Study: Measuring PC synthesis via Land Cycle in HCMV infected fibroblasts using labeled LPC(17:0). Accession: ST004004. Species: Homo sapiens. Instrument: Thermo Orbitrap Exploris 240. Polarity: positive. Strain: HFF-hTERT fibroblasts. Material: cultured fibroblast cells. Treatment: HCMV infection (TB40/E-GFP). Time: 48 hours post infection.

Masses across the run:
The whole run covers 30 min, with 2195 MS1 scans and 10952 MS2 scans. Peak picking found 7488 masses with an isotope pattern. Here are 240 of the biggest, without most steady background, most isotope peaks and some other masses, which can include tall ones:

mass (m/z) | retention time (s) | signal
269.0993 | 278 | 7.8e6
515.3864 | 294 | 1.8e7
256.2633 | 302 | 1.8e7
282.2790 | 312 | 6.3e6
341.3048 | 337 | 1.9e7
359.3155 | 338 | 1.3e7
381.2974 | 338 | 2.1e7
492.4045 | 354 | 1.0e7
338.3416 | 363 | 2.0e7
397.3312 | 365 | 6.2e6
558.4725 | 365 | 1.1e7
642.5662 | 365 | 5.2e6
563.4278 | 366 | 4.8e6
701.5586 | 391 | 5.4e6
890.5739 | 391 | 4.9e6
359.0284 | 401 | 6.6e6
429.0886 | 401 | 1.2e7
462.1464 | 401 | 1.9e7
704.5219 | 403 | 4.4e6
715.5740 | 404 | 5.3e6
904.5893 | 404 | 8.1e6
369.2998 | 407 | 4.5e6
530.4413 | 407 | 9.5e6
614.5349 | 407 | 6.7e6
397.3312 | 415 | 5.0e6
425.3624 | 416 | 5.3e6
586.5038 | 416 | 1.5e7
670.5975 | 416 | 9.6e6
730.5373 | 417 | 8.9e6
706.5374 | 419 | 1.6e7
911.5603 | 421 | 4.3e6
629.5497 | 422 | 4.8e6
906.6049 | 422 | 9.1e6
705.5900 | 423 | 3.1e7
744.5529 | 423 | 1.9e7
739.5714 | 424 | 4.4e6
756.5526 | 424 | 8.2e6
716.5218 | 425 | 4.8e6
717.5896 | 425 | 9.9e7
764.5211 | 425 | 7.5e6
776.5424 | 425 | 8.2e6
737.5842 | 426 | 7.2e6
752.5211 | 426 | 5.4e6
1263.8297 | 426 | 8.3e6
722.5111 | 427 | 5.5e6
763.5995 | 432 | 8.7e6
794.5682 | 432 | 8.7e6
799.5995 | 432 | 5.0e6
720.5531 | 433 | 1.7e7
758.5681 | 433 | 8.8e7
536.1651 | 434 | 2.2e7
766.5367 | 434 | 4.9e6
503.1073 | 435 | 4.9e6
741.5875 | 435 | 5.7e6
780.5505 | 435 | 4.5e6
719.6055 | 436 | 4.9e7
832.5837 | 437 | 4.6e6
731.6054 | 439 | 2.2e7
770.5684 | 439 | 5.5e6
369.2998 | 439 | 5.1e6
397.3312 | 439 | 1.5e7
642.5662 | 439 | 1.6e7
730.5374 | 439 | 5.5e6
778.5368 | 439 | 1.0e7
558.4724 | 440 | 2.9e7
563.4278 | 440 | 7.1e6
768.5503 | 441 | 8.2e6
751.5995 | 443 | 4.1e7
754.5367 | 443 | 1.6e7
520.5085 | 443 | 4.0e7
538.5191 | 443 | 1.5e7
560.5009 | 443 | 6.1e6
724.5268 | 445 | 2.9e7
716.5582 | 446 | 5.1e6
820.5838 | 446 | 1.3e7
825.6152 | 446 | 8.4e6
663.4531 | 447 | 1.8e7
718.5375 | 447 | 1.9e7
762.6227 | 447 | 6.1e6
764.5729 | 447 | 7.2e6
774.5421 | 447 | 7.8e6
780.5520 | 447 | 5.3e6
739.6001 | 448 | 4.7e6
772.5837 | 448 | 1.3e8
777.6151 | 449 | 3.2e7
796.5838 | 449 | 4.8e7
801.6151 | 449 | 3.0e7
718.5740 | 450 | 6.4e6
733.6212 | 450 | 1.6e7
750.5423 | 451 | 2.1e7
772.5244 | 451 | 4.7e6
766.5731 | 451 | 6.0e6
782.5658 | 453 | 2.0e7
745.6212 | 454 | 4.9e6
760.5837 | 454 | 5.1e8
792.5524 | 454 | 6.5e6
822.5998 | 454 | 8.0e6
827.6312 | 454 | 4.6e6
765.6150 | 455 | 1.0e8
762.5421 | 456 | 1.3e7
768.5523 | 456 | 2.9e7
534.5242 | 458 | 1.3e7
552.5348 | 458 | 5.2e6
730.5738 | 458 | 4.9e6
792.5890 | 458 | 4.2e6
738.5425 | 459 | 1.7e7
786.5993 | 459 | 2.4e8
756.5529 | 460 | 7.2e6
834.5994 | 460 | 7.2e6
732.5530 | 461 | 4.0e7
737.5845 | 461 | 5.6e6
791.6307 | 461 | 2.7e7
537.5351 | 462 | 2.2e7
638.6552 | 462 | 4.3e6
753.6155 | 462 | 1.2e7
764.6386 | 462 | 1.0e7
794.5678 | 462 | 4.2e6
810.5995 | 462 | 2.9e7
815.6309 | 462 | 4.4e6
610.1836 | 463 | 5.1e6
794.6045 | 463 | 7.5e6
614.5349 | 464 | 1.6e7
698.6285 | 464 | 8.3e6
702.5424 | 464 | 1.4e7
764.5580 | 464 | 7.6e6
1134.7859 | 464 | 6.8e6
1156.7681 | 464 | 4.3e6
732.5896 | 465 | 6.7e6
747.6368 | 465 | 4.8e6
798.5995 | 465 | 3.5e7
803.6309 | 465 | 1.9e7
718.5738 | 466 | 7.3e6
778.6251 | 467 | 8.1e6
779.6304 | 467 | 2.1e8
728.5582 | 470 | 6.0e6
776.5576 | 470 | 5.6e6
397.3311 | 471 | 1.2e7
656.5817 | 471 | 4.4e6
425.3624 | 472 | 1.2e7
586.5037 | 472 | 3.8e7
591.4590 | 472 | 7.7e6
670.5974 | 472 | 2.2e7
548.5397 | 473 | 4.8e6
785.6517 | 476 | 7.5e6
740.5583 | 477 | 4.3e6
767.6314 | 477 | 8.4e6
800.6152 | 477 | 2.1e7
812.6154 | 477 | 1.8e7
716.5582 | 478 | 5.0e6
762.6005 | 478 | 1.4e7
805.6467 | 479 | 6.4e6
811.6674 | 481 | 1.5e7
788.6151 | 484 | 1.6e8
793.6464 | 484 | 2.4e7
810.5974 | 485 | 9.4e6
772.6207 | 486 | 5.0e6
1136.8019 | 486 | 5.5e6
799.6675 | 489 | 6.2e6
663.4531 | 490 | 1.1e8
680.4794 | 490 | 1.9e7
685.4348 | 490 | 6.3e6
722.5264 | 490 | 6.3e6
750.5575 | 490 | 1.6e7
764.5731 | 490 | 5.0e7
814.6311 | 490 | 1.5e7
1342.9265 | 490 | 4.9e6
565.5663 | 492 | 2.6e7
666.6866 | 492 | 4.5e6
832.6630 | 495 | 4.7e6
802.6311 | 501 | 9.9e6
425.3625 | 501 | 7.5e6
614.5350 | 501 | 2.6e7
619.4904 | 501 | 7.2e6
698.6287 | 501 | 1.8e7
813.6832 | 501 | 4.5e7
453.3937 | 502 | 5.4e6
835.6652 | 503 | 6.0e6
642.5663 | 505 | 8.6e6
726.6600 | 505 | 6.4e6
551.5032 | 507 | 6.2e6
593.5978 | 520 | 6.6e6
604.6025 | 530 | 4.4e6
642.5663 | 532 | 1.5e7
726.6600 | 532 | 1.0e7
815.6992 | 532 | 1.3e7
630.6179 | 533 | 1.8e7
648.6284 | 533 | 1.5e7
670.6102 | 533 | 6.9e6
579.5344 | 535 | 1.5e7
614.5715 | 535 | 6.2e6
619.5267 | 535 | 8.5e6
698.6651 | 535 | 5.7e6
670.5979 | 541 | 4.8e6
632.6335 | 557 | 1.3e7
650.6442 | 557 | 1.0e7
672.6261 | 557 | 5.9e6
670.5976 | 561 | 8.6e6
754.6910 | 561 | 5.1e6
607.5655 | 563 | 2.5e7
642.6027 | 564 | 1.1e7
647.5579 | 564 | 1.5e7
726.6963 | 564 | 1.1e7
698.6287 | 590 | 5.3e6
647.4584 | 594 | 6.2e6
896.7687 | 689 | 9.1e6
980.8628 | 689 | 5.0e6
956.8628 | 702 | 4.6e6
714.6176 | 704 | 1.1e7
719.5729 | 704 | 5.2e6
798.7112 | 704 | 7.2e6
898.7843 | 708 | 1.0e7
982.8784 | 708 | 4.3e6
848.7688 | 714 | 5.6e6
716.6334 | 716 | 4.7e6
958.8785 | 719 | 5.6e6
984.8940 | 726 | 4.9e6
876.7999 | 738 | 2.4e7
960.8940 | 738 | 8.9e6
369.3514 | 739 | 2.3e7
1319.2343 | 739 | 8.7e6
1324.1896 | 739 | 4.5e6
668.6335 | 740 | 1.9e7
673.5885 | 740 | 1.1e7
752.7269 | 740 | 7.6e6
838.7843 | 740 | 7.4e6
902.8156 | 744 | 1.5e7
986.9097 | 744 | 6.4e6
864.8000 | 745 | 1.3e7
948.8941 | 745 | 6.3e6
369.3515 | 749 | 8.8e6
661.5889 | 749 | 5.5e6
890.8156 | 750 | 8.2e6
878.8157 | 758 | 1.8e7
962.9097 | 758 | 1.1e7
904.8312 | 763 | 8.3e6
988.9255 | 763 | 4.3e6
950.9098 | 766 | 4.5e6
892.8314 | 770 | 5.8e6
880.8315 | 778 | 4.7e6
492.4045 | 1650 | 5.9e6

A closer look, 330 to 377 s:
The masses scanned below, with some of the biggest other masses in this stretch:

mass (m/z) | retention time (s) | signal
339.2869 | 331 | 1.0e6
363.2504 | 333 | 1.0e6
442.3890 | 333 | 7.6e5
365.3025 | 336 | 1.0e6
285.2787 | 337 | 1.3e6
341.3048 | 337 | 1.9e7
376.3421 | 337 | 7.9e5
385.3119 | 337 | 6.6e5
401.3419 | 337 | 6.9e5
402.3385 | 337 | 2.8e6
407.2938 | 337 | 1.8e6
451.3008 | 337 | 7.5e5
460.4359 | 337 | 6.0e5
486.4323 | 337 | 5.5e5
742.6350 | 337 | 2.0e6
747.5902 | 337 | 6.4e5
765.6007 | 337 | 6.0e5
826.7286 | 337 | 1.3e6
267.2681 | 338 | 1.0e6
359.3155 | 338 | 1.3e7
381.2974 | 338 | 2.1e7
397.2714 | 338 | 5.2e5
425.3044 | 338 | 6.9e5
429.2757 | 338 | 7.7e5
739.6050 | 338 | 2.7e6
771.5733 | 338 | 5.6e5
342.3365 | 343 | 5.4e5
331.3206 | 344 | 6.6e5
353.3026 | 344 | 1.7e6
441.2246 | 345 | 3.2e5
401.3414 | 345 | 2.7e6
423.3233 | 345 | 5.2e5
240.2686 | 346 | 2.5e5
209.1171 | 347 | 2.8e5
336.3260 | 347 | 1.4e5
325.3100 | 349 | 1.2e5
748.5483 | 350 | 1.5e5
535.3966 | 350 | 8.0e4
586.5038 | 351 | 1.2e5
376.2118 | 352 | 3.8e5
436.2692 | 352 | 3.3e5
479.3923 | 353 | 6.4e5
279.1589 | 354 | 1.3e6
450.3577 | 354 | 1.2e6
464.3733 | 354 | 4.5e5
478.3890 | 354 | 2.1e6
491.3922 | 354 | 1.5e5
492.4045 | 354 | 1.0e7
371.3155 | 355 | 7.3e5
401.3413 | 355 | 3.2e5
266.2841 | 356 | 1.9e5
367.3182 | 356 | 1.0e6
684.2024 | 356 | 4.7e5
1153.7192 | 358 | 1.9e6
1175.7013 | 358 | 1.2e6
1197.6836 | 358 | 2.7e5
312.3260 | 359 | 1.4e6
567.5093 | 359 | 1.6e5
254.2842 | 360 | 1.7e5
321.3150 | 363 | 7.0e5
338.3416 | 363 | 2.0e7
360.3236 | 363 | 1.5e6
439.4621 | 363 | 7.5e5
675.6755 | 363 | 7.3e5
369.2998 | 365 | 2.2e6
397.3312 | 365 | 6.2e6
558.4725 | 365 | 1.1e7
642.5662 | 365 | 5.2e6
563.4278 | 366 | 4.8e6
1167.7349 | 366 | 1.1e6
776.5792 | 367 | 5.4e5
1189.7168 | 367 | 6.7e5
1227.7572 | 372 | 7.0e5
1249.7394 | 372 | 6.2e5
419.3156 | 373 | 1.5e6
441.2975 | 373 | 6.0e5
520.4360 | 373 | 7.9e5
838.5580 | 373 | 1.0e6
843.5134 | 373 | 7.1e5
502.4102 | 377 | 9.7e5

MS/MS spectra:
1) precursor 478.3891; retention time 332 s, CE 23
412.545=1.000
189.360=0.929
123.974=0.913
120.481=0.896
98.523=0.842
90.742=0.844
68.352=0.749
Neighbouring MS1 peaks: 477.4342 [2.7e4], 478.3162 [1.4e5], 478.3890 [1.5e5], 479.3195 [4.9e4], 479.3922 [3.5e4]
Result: Composition C29H52NO4+; not identified further. A better scan would help confirm this. Some main peaks are unassigned, so the spectrum may be mixed.

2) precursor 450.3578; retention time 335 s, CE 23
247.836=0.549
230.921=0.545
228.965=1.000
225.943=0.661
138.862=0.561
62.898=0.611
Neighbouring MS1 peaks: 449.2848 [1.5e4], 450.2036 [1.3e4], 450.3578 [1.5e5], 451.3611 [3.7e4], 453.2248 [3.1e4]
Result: Ion formula probably C27H48NO4+. Some main peaks are unassigned, so the spectrum may be mixed.

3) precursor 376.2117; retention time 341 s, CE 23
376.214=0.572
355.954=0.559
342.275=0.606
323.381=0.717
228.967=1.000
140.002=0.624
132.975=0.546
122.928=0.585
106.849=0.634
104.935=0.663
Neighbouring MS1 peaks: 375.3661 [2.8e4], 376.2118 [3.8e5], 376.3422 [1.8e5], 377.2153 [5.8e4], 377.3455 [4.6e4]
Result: Ion formula probably C21H30NO5+. Another ion of the same compound would help confirm this. Some main peaks are unassigned, so the spectrum may be mixed.

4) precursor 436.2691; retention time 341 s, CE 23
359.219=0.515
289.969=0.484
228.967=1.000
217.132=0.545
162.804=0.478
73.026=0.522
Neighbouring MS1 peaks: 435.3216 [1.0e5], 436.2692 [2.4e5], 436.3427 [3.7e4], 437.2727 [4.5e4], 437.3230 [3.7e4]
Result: Ion formula probably C24H38NO6+. A better scan would help confirm this.

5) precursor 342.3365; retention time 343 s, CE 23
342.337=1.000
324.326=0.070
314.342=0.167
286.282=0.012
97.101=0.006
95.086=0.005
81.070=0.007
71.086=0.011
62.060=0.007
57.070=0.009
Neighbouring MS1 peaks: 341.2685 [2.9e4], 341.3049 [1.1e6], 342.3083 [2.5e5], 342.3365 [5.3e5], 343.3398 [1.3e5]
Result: C21H44NO2+; most likely C21H43NO2 as [M+H]+. No structure assigned.
Peaks: 342.337 precursor | 324.326 C21H42NO+ | 314.342 C20H44NO+ | 81.070 C6H9+ | 71.086 C5H11+ | 62.060 C2H8NO+ | 57.070 C4H9+

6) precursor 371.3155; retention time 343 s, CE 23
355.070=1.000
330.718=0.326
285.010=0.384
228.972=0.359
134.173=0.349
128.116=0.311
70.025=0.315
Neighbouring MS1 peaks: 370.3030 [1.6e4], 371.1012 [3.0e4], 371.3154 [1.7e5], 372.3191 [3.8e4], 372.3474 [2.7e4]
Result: Likely siloxane background ion. A better scan would help confirm this.

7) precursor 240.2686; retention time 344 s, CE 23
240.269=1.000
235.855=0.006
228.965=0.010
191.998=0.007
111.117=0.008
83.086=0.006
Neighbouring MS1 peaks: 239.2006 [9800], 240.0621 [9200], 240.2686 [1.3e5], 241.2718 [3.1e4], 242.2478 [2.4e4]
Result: Ion formula probably C16H34N+.

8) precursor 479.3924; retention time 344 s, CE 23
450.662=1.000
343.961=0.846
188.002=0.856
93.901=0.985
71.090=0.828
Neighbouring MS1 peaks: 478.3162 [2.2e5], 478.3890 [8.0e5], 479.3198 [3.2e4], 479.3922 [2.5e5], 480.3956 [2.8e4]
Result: Composition C29H52NO4+; not identified further. The selected precursor is its M+1 isotope peak.

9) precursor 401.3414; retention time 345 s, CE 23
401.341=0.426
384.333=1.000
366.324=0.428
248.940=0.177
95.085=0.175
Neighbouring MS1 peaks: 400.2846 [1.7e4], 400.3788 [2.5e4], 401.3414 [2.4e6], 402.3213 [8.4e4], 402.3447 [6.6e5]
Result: Composition C27H45O2+; not identified further. A better scan would help confirm this. Some main peaks are unassigned, so the spectrum may be mixed.

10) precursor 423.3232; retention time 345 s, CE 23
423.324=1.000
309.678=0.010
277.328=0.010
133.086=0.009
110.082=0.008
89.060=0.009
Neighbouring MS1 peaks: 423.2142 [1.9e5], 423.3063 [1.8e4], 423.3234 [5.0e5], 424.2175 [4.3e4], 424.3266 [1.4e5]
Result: Composition C27H44NaO2+; not identified further. Another ion of the same compound would help confirm this.

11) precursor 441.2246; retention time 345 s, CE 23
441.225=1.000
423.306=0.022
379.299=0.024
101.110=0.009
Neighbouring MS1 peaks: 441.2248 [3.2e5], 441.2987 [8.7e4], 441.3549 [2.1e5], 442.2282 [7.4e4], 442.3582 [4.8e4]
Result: Ion formula probably C24H34NaO6+. A better scan would help confirm this. The spectrum may be mixed.

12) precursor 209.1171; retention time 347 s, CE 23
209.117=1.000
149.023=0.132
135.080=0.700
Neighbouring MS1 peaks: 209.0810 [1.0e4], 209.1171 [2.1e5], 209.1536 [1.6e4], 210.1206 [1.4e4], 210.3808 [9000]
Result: Composition C12H17O3+; not identified further.
Peaks: 209.117 precursor | 135.080 C9H11O+

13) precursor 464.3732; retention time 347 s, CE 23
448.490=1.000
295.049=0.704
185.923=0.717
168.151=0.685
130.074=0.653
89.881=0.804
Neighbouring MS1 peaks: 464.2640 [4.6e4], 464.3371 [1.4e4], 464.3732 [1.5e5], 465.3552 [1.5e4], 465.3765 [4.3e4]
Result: Ion formula probably C28H50NO4+. A better scan would help confirm this. Some main peaks are unassigned, so the spectrum may be mixed.

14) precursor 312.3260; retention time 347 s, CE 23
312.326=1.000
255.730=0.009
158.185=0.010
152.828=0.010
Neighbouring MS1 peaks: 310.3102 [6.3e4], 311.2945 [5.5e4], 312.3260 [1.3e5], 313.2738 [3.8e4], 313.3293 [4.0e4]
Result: Ion formula probably C20H42NO+. A better scan would help confirm this.

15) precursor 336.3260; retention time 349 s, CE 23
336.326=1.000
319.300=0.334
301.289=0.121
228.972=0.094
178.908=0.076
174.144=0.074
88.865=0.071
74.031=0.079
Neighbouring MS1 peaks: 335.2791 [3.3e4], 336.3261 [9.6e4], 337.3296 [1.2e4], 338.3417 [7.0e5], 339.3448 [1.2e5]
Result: Ion formula probably C22H42NO+.
Peaks: 336.326 precursor | 319.300 C22H39O+ | 301.289 C22H37+

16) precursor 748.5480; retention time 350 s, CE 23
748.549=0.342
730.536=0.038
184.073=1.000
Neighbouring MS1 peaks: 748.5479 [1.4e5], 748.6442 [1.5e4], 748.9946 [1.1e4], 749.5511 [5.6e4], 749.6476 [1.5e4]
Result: Ion formula probably C40H79NO9P+.
Peaks: 748.549 precursor | 184.073 C5H15NO4P+

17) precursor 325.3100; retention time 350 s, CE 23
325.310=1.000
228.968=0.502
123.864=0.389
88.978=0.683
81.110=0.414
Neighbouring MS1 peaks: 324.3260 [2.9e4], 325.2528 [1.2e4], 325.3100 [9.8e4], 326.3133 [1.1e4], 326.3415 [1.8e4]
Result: Ion formula probably C21H41O2+. Another ion of the same compound would help confirm this.

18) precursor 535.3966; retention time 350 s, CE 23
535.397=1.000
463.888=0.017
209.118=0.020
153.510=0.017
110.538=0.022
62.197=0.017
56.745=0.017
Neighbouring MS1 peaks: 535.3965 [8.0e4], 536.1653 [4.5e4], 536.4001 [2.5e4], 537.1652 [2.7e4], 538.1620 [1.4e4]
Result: Ion formula probably C30H56NaO6+. Another ion of the same compound would help confirm this.

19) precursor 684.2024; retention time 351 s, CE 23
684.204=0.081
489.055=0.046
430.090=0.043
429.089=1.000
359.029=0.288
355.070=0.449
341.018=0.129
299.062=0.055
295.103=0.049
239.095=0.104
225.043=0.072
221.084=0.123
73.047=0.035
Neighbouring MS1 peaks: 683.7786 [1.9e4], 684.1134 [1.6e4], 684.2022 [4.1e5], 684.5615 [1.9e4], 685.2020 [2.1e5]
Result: Likely siloxane background ion.

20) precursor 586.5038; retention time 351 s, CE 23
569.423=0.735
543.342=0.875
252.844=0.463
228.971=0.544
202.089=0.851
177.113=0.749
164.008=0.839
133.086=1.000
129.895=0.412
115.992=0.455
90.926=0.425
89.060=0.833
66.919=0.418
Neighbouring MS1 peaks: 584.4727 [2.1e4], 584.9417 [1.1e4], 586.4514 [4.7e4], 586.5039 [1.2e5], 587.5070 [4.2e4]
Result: Composition C34H68NO6+; not identified further. A better scan would help confirm this. Some main peaks are unassigned, so the spectrum may be mixed.

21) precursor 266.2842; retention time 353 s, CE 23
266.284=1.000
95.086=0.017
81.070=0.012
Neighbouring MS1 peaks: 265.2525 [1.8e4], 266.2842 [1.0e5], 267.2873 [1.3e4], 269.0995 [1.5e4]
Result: Composition C18H36N+; not identified further.
Peaks: 266.284 precursor | 95.086 C7H11+ | 81.070 C6H9+

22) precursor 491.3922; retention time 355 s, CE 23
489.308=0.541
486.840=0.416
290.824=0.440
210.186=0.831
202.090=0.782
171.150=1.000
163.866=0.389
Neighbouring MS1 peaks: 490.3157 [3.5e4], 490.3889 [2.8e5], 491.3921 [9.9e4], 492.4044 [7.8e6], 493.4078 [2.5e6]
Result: Ion formula probably C30H52NO4+. The selected precursor is its M+1 isotope peak.

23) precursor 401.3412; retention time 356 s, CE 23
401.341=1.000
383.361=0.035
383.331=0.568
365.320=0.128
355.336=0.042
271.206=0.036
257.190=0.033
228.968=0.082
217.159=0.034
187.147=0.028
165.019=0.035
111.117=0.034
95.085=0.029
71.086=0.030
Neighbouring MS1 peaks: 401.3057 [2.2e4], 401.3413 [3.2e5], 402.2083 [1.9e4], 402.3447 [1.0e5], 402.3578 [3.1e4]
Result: Composition C27H45O2+; not identified further. Class: Steroids and steroid derivatives.
Peaks: 401.341 precursor | 383.331 C27H43O+ | 365.320 C27H41+ | 355.336 C26H43+ | 271.206 C19H27O+ | 257.190 C18H25O+ | 217.159 C15H21O+ | 187.147 C14H19+ | 111.117 C8H15+ | 95.085 C7H11+ | 71.086 C5H11+

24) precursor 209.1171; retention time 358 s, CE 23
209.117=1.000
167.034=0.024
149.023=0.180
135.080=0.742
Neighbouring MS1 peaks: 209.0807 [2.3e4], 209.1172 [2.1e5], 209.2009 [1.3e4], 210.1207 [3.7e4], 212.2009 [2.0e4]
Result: Composition C12H17O3+; not identified further.
Peaks: 209.117 precursor | 135.080 C9H11O+

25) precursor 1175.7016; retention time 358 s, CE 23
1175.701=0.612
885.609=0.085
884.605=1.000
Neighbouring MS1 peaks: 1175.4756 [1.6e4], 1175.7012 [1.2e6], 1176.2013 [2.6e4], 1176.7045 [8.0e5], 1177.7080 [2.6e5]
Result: [M+Na]+ of C57H104N2O21; a weak lead is CCCCCCCCCCC=CC(O)C(COC1OC(CO)C(OC2OC(CO)C(O)C(OC3(C(=O)O)CC(O)C(NC(C)=O)C(C(O)C(O)CO)O3)C2O)C(O)C1O)NC(=O)CCCCCCCCCCCCCCCCCC or something close to it. Class: Sphingolipids.
Peaks: 1175.701 precursor | 884.605 C46H87NNaO13+

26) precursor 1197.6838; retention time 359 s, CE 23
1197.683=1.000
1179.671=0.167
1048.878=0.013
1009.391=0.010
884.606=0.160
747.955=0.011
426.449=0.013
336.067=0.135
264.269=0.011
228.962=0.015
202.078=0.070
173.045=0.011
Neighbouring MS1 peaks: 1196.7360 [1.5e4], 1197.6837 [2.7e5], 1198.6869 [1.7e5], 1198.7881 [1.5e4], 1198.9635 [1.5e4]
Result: Elutes with scan 25, and together they fit one molecule, C57H104N2O21, as [M+Na]+ there and [M+2Na-H]+ here. From this scan alone: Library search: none. Formula: undetermined. Precursor loses H2O to 1179.671.

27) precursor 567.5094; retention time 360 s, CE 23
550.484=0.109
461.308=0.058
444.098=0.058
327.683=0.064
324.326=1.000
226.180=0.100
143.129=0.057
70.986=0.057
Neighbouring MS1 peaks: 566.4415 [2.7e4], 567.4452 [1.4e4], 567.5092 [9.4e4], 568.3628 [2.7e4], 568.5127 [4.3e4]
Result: Ion formula probably C34H67N2O4+.
Peaks: 550.484 C34H64NO4+ | 324.326 C21H42NO+ | 226.180 C13H24NO2+

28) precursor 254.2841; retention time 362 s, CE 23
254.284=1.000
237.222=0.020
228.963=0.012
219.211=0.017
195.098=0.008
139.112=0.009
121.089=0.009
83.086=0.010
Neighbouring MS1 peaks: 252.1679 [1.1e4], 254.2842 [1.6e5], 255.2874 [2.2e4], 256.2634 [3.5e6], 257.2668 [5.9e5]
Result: Composition C17H36N+; not identified further. A better scan would help confirm this.

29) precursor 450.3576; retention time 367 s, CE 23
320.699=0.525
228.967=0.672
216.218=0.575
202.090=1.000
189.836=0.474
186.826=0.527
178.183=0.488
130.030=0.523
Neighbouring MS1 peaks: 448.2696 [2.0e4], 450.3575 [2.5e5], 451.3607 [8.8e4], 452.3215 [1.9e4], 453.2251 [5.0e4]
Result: Ion formula probably C27H48NO4+. A better scan would help confirm this. Some main peaks are unassigned, so the spectrum may be mixed.

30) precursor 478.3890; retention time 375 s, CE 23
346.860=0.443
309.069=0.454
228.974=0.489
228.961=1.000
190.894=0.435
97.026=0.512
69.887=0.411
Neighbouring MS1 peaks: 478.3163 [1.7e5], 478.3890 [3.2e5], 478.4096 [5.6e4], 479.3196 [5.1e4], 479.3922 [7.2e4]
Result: Ion formula probably C29H52NO4+. A better scan would help confirm this. Some main peaks are unassigned, so the spectrum may be mixed.

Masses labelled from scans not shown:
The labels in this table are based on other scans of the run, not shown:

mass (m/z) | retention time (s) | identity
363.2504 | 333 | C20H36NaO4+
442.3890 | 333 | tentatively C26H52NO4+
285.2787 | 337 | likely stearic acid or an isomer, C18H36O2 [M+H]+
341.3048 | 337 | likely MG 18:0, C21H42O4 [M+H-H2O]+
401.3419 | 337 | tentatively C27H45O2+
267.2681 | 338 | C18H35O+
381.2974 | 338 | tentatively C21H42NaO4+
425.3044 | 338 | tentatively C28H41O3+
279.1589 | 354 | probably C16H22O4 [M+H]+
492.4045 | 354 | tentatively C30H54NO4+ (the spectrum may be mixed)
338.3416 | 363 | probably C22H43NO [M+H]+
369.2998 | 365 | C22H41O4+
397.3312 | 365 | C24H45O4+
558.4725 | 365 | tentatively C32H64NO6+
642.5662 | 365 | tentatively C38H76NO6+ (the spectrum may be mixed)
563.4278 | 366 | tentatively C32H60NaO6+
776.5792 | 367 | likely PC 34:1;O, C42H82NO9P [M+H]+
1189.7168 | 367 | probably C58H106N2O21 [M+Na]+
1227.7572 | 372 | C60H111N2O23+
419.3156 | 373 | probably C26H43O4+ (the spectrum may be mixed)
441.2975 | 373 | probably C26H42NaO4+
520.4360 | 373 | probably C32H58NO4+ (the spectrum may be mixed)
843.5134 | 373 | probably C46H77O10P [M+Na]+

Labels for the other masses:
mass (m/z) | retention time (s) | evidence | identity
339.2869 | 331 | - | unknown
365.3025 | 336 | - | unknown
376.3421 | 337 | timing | probably [M+NH4]+ of the molecule that gives 381.2974 (tentatively C21H42O4)
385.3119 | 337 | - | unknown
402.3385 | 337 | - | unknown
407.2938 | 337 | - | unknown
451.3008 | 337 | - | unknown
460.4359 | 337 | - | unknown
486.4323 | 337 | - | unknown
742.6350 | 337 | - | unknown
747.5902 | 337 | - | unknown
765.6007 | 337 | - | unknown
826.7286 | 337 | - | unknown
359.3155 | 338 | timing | probably [M+H]+ of the molecule that gives 381.2974 (tentatively C21H42O4)
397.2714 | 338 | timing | probably [M+K]+ of the molecule that gives 381.2974 (tentatively C21H42O4)
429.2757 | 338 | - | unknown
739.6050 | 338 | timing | probably [2M+Na]+ of the molecule that gives 341.3048 (likely MG 18:0)
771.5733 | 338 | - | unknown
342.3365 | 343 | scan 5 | probably C21H43NO2 [M+H]+
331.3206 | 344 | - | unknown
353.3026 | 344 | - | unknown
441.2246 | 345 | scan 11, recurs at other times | tentatively C24H34NaO6+ (the spectrum may be mixed) (perhaps background, or a peak's tail)
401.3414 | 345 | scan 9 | probably C27H45O2+ (the spectrum may be mixed)
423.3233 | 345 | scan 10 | probably C27H44NaO2+
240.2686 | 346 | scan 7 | tentatively C16H34N+
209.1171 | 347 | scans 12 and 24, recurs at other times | C12H17O3+ (perhaps background, or a peak's tail)
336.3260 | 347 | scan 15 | tentatively C22H42NO+
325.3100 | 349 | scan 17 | tentatively C21H41O2+
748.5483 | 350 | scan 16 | tentatively C40H79NO9P+
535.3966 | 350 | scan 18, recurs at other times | tentatively C30H56NaO6+ (perhaps background, or a peak's tail)
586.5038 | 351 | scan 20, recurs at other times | probably C34H68NO6+ (the spectrum may be mixed) (perhaps background, or a peak's tail)
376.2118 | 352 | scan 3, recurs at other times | tentatively C21H30NO5+ (the spectrum may be mixed) (perhaps background, or a peak's tail)
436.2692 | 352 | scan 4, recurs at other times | tentatively C24H38NO6+ (perhaps background, or a peak's tail)
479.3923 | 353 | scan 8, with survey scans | probably an isotope peak of 478.3890
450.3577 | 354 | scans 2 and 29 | tentatively C27H48NO4+ (the spectrum may be mixed)
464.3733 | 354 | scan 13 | tentatively C28H50NO4+ (the spectrum may be mixed)
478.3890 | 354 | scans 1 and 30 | probably C29H52NO4+ (the spectrum may be mixed)
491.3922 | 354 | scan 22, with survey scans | probably an isotope peak of 490.3889
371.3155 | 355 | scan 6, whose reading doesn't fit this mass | unknown
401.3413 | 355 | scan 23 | C27H45O2+
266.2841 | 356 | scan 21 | C18H36N+
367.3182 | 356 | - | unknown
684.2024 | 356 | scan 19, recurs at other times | probably a siloxane background ion (perhaps background, or a peak's tail)
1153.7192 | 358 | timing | probably [M+H]+ of the molecule that gives 1175.7013 (C57H104N2O21)
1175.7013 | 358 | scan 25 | tentatively CCCCCCCCCCC=CC(O)C(COC1OC(CO)C(OC2OC(CO)C(O)C(OC3(C(=O)O)CC(O)C(NC(C)=O)C(C(O)C(O)CO)O3)C2O)C(O)C1O)NC(=O)CCCCCCCCCCCCCCCCCC or an isomer, C57H104N2O21 [M+Na]+
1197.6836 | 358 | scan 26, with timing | probably [M+2Na-H]+ of the molecule that gives 1175.7013 (C57H104N2O21)
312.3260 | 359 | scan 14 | tentatively C20H42NO+
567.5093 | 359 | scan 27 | tentatively C34H67N2O4+
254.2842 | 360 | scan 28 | probably C17H36N+
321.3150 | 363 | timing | probably [M+H-NH3]+ of the molecule that gives 338.3416 (C22H43NO)
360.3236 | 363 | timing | probably [M+Na]+ of the molecule that gives 338.3416 (C22H43NO)
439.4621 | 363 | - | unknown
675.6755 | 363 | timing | probably [2M+H]+ of the molecule that gives 338.3416 (C22H43NO)
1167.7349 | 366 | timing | probably [M+H]+ of the molecule that gives 1189.7168 (C58H106N2O21)
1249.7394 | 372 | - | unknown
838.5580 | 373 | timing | probably [M+NH4]+ of the molecule that gives 843.5134 (C46H77O10P)
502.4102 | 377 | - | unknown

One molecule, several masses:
- At 337 s, 2 masses probably come from one molecule, likely MG 18:0 (C21H42O4): 341.3048 [M+H-H2O]+ and 739.6050 [2M+Na]+.
- At 338 s, 4 masses probably come from one molecule, C21H42O4: 381.2974 [M+Na]+, 359.3155 [M+H]+, 376.3421 [M+NH4]+ and 397.2714 [M+K]+.
- At 358 s, 3 masses probably come from one molecule, tentatively CCCCCCCCCCC=CC(O)C(COC1OC(CO)C(OC2OC(CO)C(O)C(OC3(C(=O)O)CC(O)C(NC(C)=O)C(C(O)C(O)CO)O3)C2O)C(O)C1O)NC(=O)CCCCCCCCCCCCCCCCCC or an isomer (C57H104N2O21): 1175.7013 [M+Na]+, 1153.7192 [M+H]+ and 1197.6836 [M+2Na-H]+.
- At 363 s, 4 masses probably come from one molecule, C22H43NO: 338.3416 [M+H]+, 360.3236 [M+Na]+, 675.6755 [2M+H]+ and 321.3150 [M+H-NH3]+.
- At 367 s, 2 masses probably come from one molecule, C58H106N2O21: 1189.7168 [M+Na]+ and 1167.7349 [M+H]+.
- At 373 s, 2 masses probably come from one molecule, C46H77O10P: 843.5134 [M+Na]+ and 838.5580 [M+NH4]+.